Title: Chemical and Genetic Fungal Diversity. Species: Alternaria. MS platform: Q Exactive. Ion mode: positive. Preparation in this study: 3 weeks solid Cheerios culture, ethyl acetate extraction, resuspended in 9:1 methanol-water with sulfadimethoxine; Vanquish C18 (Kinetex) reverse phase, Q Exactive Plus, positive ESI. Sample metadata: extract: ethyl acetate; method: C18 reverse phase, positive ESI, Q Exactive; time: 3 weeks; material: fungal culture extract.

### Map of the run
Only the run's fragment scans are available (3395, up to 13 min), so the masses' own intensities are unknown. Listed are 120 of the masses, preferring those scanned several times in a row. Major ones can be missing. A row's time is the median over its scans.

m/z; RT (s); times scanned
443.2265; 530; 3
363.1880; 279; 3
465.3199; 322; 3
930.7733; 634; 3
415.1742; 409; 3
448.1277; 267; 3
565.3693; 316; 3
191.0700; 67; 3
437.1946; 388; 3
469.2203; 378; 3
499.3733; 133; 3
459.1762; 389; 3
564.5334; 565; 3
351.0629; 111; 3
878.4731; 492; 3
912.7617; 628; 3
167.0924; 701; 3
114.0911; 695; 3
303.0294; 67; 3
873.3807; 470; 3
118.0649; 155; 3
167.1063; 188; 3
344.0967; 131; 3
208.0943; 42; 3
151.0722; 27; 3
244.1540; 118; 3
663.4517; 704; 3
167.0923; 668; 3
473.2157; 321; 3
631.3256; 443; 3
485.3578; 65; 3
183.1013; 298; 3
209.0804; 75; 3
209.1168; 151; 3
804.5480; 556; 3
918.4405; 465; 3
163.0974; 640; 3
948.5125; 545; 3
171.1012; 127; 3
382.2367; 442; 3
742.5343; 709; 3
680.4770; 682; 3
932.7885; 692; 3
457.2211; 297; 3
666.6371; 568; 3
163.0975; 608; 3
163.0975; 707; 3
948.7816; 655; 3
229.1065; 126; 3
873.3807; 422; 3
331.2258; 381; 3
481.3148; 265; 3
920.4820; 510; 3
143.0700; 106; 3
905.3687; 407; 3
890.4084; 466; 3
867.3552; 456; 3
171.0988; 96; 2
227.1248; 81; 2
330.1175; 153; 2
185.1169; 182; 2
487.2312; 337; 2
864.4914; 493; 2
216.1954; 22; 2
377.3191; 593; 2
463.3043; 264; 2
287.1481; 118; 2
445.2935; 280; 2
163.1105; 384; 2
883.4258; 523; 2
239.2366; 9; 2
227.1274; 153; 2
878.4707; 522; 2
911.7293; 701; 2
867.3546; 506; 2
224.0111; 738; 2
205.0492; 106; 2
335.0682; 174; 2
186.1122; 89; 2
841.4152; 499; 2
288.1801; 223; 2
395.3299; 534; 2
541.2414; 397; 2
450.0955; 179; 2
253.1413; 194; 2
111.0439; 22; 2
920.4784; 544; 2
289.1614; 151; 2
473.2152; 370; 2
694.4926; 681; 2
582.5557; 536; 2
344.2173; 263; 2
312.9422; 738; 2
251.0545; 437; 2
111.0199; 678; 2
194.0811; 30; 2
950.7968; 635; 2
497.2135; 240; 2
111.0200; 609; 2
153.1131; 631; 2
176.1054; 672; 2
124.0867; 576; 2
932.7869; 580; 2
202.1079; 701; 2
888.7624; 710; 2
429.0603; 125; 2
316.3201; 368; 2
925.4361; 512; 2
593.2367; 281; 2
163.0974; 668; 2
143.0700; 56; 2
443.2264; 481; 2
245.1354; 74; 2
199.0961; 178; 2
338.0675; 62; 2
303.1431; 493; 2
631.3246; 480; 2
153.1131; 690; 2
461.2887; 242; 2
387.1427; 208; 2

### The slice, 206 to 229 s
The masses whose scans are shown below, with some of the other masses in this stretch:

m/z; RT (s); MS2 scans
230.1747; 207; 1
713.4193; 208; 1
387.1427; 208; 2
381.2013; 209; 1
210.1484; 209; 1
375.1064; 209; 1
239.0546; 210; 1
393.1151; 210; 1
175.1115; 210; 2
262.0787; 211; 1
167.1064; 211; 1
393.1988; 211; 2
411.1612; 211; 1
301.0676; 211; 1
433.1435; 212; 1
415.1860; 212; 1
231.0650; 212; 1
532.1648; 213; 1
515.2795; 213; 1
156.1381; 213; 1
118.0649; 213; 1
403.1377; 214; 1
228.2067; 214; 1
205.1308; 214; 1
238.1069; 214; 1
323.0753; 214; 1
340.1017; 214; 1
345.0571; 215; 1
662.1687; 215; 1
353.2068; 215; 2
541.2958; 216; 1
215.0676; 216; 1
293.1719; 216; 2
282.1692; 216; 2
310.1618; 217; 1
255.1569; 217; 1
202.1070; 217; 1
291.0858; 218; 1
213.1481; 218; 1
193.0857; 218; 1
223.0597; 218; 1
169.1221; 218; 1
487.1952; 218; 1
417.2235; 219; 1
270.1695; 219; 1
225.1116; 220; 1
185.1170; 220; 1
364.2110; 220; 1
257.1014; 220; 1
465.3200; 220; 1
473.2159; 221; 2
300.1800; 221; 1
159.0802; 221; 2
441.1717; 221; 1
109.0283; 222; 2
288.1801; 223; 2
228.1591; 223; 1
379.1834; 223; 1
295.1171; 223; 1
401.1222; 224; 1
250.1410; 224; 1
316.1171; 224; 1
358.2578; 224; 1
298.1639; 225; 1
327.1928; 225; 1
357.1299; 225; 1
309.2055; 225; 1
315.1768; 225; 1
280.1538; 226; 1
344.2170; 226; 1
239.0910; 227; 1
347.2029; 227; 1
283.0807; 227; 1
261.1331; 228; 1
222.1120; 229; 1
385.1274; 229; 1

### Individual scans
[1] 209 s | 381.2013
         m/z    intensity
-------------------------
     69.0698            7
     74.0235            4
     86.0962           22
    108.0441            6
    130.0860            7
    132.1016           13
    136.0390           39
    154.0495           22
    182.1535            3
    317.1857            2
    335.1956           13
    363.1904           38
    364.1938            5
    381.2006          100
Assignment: Level 4: C19H28N2O6 | [M+H]+.
Assigned peaks:
- 69.0698 C5H9+
- 74.0235 C2H4NO2+
- 86.0962 C5H12N+
- 108.0441 C6H6NO+
- 130.0860 C6H12NO2+
- 132.1016 C6H14NO2+
- 136.0390 C7H6NO2+
- 154.0495 C7H8NO3+
- 182.1535 C11H20NO+
- 317.1857 C18H25N2O3+
- 335.1956 C18H27N2O4+
- 363.1904 C19H27N2O5+
- 381.2006 C19H29N2O6+ (precursor)

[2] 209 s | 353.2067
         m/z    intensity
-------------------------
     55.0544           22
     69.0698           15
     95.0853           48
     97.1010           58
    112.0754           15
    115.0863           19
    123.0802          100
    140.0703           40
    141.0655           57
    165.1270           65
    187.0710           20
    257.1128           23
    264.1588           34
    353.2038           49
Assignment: Ion formula C18H29N2O5+; adduct and structure open. (p = 0.93).
Assigned peaks:
- 55.0544 C4H7+
- 69.0698 C5H9+
- 95.0853 C7H11+
- 97.1010 C7H13+
- 112.0754 C6H10NO+
- 115.0863 C5H11N2O+
- 123.0802 C8H11O+
- 140.0703 C7H10NO2+
- 141.0655 C6H9N2O2+
- 165.1270 C11H17O+
- 187.0710 C7H11N2O4+
- 257.1128 C11H17N2O5+
- 264.1588 C15H22NO3+
- 353.2038 C18H29N2O5+ (precursor)

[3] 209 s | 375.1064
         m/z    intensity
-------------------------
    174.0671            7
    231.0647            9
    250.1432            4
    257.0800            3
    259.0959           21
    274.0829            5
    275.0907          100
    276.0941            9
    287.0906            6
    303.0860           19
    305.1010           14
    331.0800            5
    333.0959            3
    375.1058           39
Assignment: Level 4: C19H19O8+.
Assigned peaks:
- 231.0647 C13H11O4+
- 259.0959 C15H15O4+
- 275.0907 C15H15O5+
- 287.0906 C16H15O5+
- 303.0860 C16H15O6+
- 305.1010 C16H17O6+
- 331.0800 C17H15O7+
- 375.1058 C19H19O8+ (precursor)

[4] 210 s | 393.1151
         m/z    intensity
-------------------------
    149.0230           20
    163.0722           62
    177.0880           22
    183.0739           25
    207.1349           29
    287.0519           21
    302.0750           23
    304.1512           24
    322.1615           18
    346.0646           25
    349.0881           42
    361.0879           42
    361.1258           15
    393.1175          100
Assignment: Candidate ion formulas, none certain: C17H22NaO9+ 0.40. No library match.

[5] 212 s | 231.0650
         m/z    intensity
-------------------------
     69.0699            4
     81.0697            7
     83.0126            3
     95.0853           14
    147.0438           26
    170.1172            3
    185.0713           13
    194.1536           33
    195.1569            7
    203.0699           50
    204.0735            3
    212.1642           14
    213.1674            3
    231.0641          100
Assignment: Ion formula probably C13H11O4+. A better scan would help confirm this.

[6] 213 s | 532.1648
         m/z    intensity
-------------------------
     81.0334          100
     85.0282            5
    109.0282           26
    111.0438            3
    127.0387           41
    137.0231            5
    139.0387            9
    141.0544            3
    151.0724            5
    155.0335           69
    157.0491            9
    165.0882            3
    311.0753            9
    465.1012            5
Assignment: Ion C22H30NO14+, likely [M+NH4]+ of C22H26O14; structure open. (p = 0.83).
Assigned peaks:
- 81.0334 C5H5O+
- 85.0282 C4H5O2+
- 109.0282 C6H5O2+
- 127.0387 C6H7O3+
- 137.0231 C7H5O3+
- 139.0387 C7H7O3+
- 155.0335 C7H7O4+
- 157.0491 C7H9O4+
- 311.0753 C14H15O8+
- 465.1012 C21H21O12+

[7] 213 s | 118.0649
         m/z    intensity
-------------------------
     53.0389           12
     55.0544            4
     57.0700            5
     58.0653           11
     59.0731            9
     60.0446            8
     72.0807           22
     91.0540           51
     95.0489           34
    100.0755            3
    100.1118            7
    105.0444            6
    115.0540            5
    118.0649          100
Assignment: Ion formula C8H8N+; adduct and structure open. A better scan would help confirm this.

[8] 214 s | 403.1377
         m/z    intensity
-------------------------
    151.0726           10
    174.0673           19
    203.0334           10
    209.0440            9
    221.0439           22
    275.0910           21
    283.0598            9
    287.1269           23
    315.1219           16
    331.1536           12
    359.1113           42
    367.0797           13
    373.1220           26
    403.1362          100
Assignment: Ion C21H23O8+, likely [M+H]+ of C21H22O8; structure open. (p = 0.84).
Assigned peaks:
- 174.0673 C11H10O2+•
- 203.0334 C11H7O4+
- 209.0440 C10H9O5+
- 221.0439 C11H9O5+
- 275.0910 C15H15O5+
- 283.0598 C16H11O5+
- 287.1269 C17H19O4+
- 315.1219 C18H19O5+
- 331.1536 C19H23O5+
- 359.1113 C19H19O7+
- 403.1362 C21H23O8+ (precursor)

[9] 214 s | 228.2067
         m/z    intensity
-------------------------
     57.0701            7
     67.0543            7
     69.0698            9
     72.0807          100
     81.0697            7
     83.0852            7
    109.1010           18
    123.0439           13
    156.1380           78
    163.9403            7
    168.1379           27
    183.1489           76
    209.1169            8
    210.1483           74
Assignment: Ion formula C12H26N3O+; adduct and structure open. A better scan would help confirm this. (p = 0.94).
Assigned peaks:
- 57.0701 C4H9+
- 67.0543 C5H7+
- 69.0698 C5H9+
- 72.0807 C4H10N+
- 81.0697 C6H9+
- 83.0852 C6H11+
- 109.1010 C8H13+
- 156.1380 C9H18NO+
- 168.1379 C10H18NO+
- 183.1489 C10H19N2O+

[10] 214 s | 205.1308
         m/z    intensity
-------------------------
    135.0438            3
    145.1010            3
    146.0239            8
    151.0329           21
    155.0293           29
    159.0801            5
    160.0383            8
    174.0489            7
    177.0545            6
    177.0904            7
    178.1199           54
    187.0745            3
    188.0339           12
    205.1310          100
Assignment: Ion formula probably C10H18N2NaO+.

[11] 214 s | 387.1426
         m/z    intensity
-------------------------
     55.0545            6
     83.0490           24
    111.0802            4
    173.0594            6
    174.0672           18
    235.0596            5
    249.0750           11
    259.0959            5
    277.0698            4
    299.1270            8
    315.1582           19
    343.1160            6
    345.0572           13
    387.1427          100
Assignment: Ion C21H23O7+, likely [M+H]+ of C21H22O7; structure open. (p = 0.81).
Assigned peaks:
- 55.0545 C4H7+
- 83.0490 C5H7O+
- 111.0802 C7H11O+
- 173.0594 C11H9O2+
- 174.0672 C11H10O2+•
- 235.0596 C12H11O5+
- 249.0750 C13H13O5+
- 259.0959 C15H15O4+
- 277.0698 C14H13O6+
- 299.1270 C18H19O4+
- 315.1582 C19H23O4+
- 343.1160 C19H19O6+
- 387.1427 C21H23O7+ (precursor)

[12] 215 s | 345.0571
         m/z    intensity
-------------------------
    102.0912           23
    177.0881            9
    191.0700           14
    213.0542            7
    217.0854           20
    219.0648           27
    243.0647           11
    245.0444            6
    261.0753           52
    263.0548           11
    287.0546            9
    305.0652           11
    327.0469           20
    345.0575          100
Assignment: Ion formula probably C15H14NaO8+. A better scan would help confirm this. (p = 0.79).
Ranked candidates for C15H14O8 [M+Na]+:
- COc1cc(O)c(C(=O)O)c(C2=CC(=O)OC2(C)CC(=O)O)c1 (19%)
- Altenuic acid IV, COc1cc(O)c(C(=O)O)c(C(=CC(=O)O)C(C)=CC(=O)O)c1 (9%)
- other (72%)
Assigned peaks:
- 191.0700 C11H11O3+
- 213.0542 C13H9O3+
- 217.0854 C13H13O3+
- 219.0648 C12H11O4+
- 243.0647 C14H11O4+
- 245.0444 C13H9O5+
- 261.0753 C14H13O5+
- 263.0548 C13H11O6+
- 287.0546 C15H11O6+
- 305.0652 C15H13O7+
- 327.0469 C15H12NaO7+
- 345.0575 C15H14NaO8+ (precursor)

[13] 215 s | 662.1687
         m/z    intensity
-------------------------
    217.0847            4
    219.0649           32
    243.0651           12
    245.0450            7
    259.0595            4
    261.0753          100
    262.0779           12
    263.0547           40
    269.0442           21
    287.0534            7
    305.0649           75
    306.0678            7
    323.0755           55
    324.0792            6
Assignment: Candidate ion formulas, none certain: C30H32NO16+ 0.31. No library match.

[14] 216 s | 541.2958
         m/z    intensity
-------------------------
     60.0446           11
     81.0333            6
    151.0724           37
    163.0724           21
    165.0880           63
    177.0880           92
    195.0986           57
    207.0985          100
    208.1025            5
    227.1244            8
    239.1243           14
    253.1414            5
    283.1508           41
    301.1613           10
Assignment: By mass alone: 81.0333 C5H5O+, 60.0446 C2H6NO+. No formula scored well. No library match.

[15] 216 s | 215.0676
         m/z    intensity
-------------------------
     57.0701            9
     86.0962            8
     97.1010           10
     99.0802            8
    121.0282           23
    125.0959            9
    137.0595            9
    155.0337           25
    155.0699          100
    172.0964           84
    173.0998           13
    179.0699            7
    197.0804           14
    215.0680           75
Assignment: Ion formula probably C11H12NaO3+.

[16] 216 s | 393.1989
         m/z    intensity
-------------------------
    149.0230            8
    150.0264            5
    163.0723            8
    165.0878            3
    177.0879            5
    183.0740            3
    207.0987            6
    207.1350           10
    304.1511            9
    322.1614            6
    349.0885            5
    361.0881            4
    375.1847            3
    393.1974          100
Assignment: Ion C18H30N2NaO6+, likely [M+Na]+ of C18H30N2O6; structure open. (p = 0.79).
Assigned peaks:
- 149.0230 C8H5O3+
- 163.0723 C8H12NaO2+
- 165.0878 C8H14NaO2+
- 177.0879 C9H14NaO2+
- 183.0740 C6H12N2NaO3+
- 207.0987 C10H16NaO3+
- 207.1350 C11H20NaO2+
- 304.1511 C15H23NNaO4+
- 322.1614 C15H25NNaO5+
- 393.1974 C18H30N2NaO6+ (precursor)

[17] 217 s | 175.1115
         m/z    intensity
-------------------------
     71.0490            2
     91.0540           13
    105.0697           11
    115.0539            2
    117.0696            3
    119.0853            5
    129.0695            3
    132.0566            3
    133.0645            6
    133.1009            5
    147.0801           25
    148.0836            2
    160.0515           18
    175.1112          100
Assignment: Ion formula C12H15O+; adduct and structure open. A better scan would help confirm this. (p = 0.94).
Assigned peaks:
- 71.0490 C4H7O+
- 91.0540 C7H7+
- 105.0697 C8H9+
- 115.0539 C9H7+
- 117.0696 C9H9+
- 119.0853 C9H11+
- 129.0695 C10H9+
- 132.0566 C9H8O+•
- 133.0645 C9H9O+
- 133.1009 C10H13+
- 147.0801 C10H11O+
- 175.1112 C12H15O+ (precursor)

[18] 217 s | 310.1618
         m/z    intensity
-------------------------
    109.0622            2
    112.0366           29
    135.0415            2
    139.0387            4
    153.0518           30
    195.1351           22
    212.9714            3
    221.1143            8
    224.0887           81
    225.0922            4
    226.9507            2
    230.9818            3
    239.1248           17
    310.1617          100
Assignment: Ion C14H25NNaO5+, likely [M+Na]+ of C14H25NO5; structure open. (p = 0.98).
Assigned peaks:
- 112.0366 C3H7NNaO2+
- 139.0387 C7H7O3+
- 153.0518 C6H10NaO3+
- 195.1351 C10H20NaO2+
- 221.1143 C11H18NaO3+
- 224.0887 C9H15NNaO4+
- 239.1248 C11H20NaO4+
- 310.1617 C14H25NNaO5+ (precursor)

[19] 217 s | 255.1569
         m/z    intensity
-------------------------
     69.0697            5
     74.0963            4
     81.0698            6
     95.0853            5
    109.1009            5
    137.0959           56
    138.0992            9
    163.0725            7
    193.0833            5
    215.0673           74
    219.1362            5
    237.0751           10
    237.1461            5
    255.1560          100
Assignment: By mass alone: 137.0959 C9H13O+, 109.1009 C8H13+, 74.0963 C4H12N+, 69.0697 C5H9+. No formula scored well. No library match.

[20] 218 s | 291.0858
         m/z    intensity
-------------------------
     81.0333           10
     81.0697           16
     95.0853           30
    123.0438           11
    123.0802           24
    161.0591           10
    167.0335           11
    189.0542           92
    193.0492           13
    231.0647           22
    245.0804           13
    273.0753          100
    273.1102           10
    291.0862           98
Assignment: Ion C15H15O6+, likely [M+H]+ of C15H14O6; structure open. (p = 0.93).
Assigned peaks:
- 81.0333 C5H5O+
- 81.0697 C6H9+
- 95.0853 C7H11+
- 123.0438 C7H7O2+
- 123.0802 C8H11O+
- 161.0591 C10H9O2+
- 167.0335 C8H7O4+
- 189.0542 C11H9O3+
- 193.0492 C10H9O4+
- 231.0647 C13H11O4+
- 245.0804 C14H13O4+
- 273.0753 C15H13O5+
- 291.0862 C15H15O6+ (precursor)

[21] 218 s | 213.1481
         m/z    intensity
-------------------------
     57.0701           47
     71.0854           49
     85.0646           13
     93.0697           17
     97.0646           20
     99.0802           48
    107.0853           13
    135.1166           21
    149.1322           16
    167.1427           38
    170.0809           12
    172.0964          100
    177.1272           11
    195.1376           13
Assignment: Ion formula C12H21O3+; adduct and structure open. (p = 1.00).
Assigned peaks:
- 57.0701 C4H9+
- 71.0854 C5H11+
- 85.0646 C5H9O+
- 93.0697 C7H9+
- 97.0646 C6H9O+
- 99.0802 C6H11O+
- 107.0853 C8H11+
- 135.1166 C10H15+
- 149.1322 C11H17+
- 167.1427 C11H19O+
- 177.1272 C12H17O+
- 195.1376 C12H19O2+

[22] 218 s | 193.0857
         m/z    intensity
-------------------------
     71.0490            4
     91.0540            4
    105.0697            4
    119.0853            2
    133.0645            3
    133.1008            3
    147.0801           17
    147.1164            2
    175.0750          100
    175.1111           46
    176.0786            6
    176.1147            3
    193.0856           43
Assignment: Ion C11H13O3+, likely [M+H]+ of C11H12O3; structure open. (p = 0.77).
Assigned peaks:
- 71.0490 C4H7O+
- 91.0540 C7H7+
- 105.0697 C8H9+
- 147.0801 C10H11O+
- 175.0750 C11H11O2+
- 193.0856 C11H13O3+ (precursor)

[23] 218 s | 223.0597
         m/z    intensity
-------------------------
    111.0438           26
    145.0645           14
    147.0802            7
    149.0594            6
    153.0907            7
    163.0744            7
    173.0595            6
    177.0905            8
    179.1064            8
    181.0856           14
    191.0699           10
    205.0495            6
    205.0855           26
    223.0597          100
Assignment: Ion formula C11H11O5+; adduct and structure open.

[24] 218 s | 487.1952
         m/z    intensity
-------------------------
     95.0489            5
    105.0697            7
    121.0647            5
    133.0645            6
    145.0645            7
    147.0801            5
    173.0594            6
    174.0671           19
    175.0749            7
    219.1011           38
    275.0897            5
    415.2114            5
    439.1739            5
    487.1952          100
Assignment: Ion C26H31O9+, likely [M+H]+ of C26H30O9; structure open. (p = 0.79).
Assigned peaks:
- 95.0489 C6H7O+
- 105.0697 C8H9+
- 121.0647 C8H9O+
- 133.0645 C9H9O+
- 145.0645 C10H9O+
- 147.0801 C10H11O+
- 173.0594 C11H9O2+
- 174.0671 C11H10O2+•
- 175.0749 C11H11O2+
- 219.1011 C13H15O3+
- 415.2114 C24H31O6+
- 439.1739 C25H27O7+
- 487.1952 C26H31O9+ (precursor)

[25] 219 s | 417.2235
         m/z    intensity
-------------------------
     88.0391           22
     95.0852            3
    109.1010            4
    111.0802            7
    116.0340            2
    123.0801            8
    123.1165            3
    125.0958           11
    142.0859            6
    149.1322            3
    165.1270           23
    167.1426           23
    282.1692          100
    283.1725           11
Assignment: Ion formula probably C22H34NaO6+. A better scan would help confirm this. Much of the strong signal is not assigned to this ion.

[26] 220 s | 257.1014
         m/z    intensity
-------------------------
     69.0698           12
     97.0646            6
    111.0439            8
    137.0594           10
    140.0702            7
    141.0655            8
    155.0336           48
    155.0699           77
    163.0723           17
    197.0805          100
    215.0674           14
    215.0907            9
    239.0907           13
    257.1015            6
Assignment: Ion C12H17O6+, likely [M+H]+ of C12H16O6; structure open. (p = 0.85).
Assigned peaks:
- 69.0698 C5H9+
- 97.0646 C6H9O+
- 111.0439 C6H7O2+
- 137.0594 C8H9O2+
- 155.0336 C7H7O4+
- 155.0699 C8H11O3+
- 197.0805 C10H13O4+
- 215.0907 C10H15O5+
- 239.0907 C12H15O5+
- 257.1015 C12H17O6+ (precursor)

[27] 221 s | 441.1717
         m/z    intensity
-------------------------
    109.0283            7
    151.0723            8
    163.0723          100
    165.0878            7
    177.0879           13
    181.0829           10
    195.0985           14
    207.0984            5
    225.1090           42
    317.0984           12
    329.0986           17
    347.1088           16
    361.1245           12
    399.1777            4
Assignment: By mass alone: 109.0283 C6H5O2+. No formula scored well. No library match.

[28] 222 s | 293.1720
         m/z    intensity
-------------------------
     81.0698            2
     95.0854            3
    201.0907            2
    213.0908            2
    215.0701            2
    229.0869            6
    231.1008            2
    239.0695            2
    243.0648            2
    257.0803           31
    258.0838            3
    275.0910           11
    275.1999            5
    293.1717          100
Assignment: Ion formula probably C15H26NaO4+.

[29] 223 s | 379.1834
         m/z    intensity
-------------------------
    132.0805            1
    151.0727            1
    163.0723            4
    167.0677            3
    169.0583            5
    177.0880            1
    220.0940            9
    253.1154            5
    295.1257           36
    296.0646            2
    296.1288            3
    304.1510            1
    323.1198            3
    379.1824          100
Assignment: Ion formula probably C17H28N2NaO6+. This ion alone may not settle the call. (p = 0.69).
Assigned peaks:
- 132.0805 C9H10N+
- 163.0723 C8H12NaO2+
- 167.0677 C7H12NaO3+
- 169.0583 C5H10N2NaO3+
- 220.0940 C10H15NNaO3+
- 253.1154 C10H18N2NaO4+
- 295.1257 C12H20N2NaO5+
- 323.1198 C13H20N2NaO6+
- 379.1824 C17H28N2NaO6+ (precursor)

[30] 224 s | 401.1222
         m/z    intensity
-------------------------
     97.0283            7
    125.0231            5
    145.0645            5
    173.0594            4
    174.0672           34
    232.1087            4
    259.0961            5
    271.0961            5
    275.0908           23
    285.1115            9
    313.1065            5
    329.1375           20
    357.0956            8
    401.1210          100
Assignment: Ion C21H21O8+, likely [M+H]+ of C21H20O8; structure open. (p = 0.85).
Assigned peaks:
- 97.0283 C5H5O2+
- 125.0231 C6H5O3+
- 145.0645 C10H9O+
- 173.0594 C11H9O2+
- 174.0672 C11H10O2+•
- 232.1087 C14H16O3+•
- 259.0961 C15H15O4+
- 271.0961 C16H15O4+
- 275.0908 C15H15O5+
- 285.1115 C17H17O4+
- 313.1065 C18H17O5+
- 329.1375 C19H21O5+
- 357.0956 C19H17O7+
- 401.1210 C21H21O8+ (precursor)

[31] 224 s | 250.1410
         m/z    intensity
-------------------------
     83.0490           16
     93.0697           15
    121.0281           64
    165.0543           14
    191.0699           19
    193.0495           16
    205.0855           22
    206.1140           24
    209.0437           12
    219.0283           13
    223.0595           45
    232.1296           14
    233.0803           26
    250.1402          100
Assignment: Ion formula C12H21NNaO3+; adduct and structure open. This ion alone may not settle the call.

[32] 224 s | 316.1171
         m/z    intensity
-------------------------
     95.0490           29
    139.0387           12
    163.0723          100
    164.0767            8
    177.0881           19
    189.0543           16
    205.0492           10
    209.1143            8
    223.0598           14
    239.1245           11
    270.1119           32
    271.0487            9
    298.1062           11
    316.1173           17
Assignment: Reads as calcium adduct ion (CaC11H22N3O5+). (p = 0.54)

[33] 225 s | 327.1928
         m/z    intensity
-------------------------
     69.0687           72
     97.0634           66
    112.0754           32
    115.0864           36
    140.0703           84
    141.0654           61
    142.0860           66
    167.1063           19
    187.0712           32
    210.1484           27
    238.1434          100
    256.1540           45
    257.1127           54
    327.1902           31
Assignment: By mass alone: 142.0860 C7H12NO2+, 141.0654 C6H9N2O2+, 140.0703 C7H10NO2+, 115.0864 C5H11N2O+, 112.0754 C6H10NO+. No formula scored well. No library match.

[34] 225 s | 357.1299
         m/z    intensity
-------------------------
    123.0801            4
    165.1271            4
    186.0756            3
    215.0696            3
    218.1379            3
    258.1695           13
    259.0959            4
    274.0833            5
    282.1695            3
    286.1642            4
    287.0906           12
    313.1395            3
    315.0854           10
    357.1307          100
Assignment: Ion C18H22NaO6+, likely [M+Na]+ of C18H22O6; structure open. (p = 0.90).
Assigned peaks:
- 123.0801 C8H11O+
- 165.1271 C11H17O+
- 215.0696 C13H11O3+
- 259.0959 C15H15O4+
- 274.0833 C15H14O5+•
- 287.0906 C16H15O5+
- 313.1395 C17H22NaO4+
- 357.1307 C18H22NaO6+ (precursor)

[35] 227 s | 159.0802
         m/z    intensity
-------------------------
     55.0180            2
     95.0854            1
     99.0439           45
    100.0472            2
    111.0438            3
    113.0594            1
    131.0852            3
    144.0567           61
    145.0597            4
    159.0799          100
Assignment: Ion formula probably C11H11O+. (p = 0.65).
Assigned peaks:
- 131.0852 C10H11+
- 144.0567 C10H8O+•
- 159.0799 C11H11O+ (precursor)

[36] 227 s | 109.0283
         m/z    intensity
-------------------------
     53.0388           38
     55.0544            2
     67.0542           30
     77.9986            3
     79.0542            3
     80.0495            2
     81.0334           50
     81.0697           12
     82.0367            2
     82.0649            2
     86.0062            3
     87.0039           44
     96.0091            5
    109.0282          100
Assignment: Tentatively 5-Hydroxymethyl-2-furancarboxaldehyde, O=Cc1ccc(CO)o1 (C6H6O3, [M+H-H2O]+). (p = 0.55).
Ranked candidates:
- 5-Hydroxymethyl-2-furancarboxaldehyde, O=Cc1ccc(CO)o1 as [M+H-H2O]+ (55%)
- 1,4-benzoquinone, O=C1C=CC(=O)C=C1 as [M+H]+ (4%)
- other (41%)
Assigned peaks:
- 53.0388 C4H5+
- 81.0334 C5H5O+
- 109.0282 C6H5O2+ (precursor)

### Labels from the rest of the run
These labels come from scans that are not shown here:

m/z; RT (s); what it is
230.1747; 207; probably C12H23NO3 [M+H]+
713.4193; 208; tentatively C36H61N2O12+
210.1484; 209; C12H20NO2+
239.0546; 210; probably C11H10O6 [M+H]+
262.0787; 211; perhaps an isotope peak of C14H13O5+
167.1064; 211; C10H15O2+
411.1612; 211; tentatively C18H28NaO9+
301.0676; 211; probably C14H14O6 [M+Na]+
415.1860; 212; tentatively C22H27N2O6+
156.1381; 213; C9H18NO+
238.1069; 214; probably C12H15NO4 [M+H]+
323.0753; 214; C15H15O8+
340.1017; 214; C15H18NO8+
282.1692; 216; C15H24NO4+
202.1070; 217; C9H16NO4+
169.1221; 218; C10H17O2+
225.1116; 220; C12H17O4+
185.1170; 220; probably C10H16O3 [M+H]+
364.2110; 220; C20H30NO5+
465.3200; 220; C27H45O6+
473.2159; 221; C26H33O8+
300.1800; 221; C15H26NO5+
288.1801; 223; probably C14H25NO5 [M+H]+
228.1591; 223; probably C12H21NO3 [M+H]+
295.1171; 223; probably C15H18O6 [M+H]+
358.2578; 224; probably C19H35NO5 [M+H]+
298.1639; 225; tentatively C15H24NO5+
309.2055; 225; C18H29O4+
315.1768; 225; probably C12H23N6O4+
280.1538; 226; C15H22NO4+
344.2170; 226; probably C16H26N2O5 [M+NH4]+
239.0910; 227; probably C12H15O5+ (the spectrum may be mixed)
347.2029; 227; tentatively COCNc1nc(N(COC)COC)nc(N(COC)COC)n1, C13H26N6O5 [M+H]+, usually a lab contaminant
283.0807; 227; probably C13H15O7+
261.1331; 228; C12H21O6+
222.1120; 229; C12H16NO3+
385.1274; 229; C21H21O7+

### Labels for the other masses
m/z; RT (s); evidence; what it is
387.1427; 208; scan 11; probably C21H22O7 [M+H]+
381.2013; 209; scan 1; probably C19H28N2O6 [M+H]+
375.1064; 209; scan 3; C19H19O8+
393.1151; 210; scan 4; unknown
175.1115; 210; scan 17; probably C12H15O+
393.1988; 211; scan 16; probably C18H30N2O6 [M+Na]+
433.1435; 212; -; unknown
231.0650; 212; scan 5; tentatively C13H11O4+
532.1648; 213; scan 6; probably C22H26O14 [M+NH4]+
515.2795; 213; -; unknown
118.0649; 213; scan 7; probably C8H8N+
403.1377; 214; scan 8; probably C21H22O8 [M+H]+
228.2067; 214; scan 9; probably C12H26N3O+
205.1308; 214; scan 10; tentatively C10H18N2NaO+
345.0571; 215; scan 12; tentatively C15H14NaO8+
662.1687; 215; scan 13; unknown
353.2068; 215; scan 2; C18H29N2O5+
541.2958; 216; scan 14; unknown
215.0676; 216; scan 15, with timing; probably [M+Na]+ of the molecule that gives 193.0857 (C11H12O3)
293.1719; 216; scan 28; tentatively C15H26NaO4+
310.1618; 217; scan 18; probably C14H25NO5 [M+Na]+
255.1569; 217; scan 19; unknown
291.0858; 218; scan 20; probably C15H14O6 [M+H]+
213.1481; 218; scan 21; C12H21O3+
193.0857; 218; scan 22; probably C11H12O3 [M+H]+
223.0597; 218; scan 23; probably C11H11O5+
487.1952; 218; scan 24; probably C26H30O9 [M+H]+
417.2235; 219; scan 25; tentatively C22H34NaO6+ (the spectrum may be mixed)
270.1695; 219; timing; probably [M+H-H2O]+ of the molecule that gives 288.1801 (C14H25NO5)
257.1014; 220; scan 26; probably C12H16O6 [M+H]+
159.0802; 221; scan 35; tentatively C11H11O+
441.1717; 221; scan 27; unknown
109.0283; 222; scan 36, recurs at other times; tentatively 5-Hydroxymethyl-2-furancarboxaldehyde, C6H6O3 [M+H-H2O]+ (perhaps background, or a peak's tail)
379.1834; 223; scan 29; tentatively C17H28N2NaO6+
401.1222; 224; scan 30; probably C21H20O8 [M+H]+
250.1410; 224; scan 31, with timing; probably [M+Na]+ of the molecule that gives 228.1591 (C12H21NO3)
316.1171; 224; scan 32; probably a calcium adduct ion
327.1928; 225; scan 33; unknown
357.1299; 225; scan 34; probably C18H22O6 [M+Na]+

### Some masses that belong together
- At 218 s, 2 masses probably come from one molecule, C11H12O3: 193.0857 [M+H]+ and 215.0676 [M+Na]+.
- At 223 s, 2 masses probably come from one molecule, C14H25NO5: 288.1801 [M+H]+ and 270.1695 [M+H-H2O]+.
- At 223 s, 2 masses probably come from one molecule, C12H21NO3: 228.1591 [M+H]+ and 250.1410 [M+Na]+.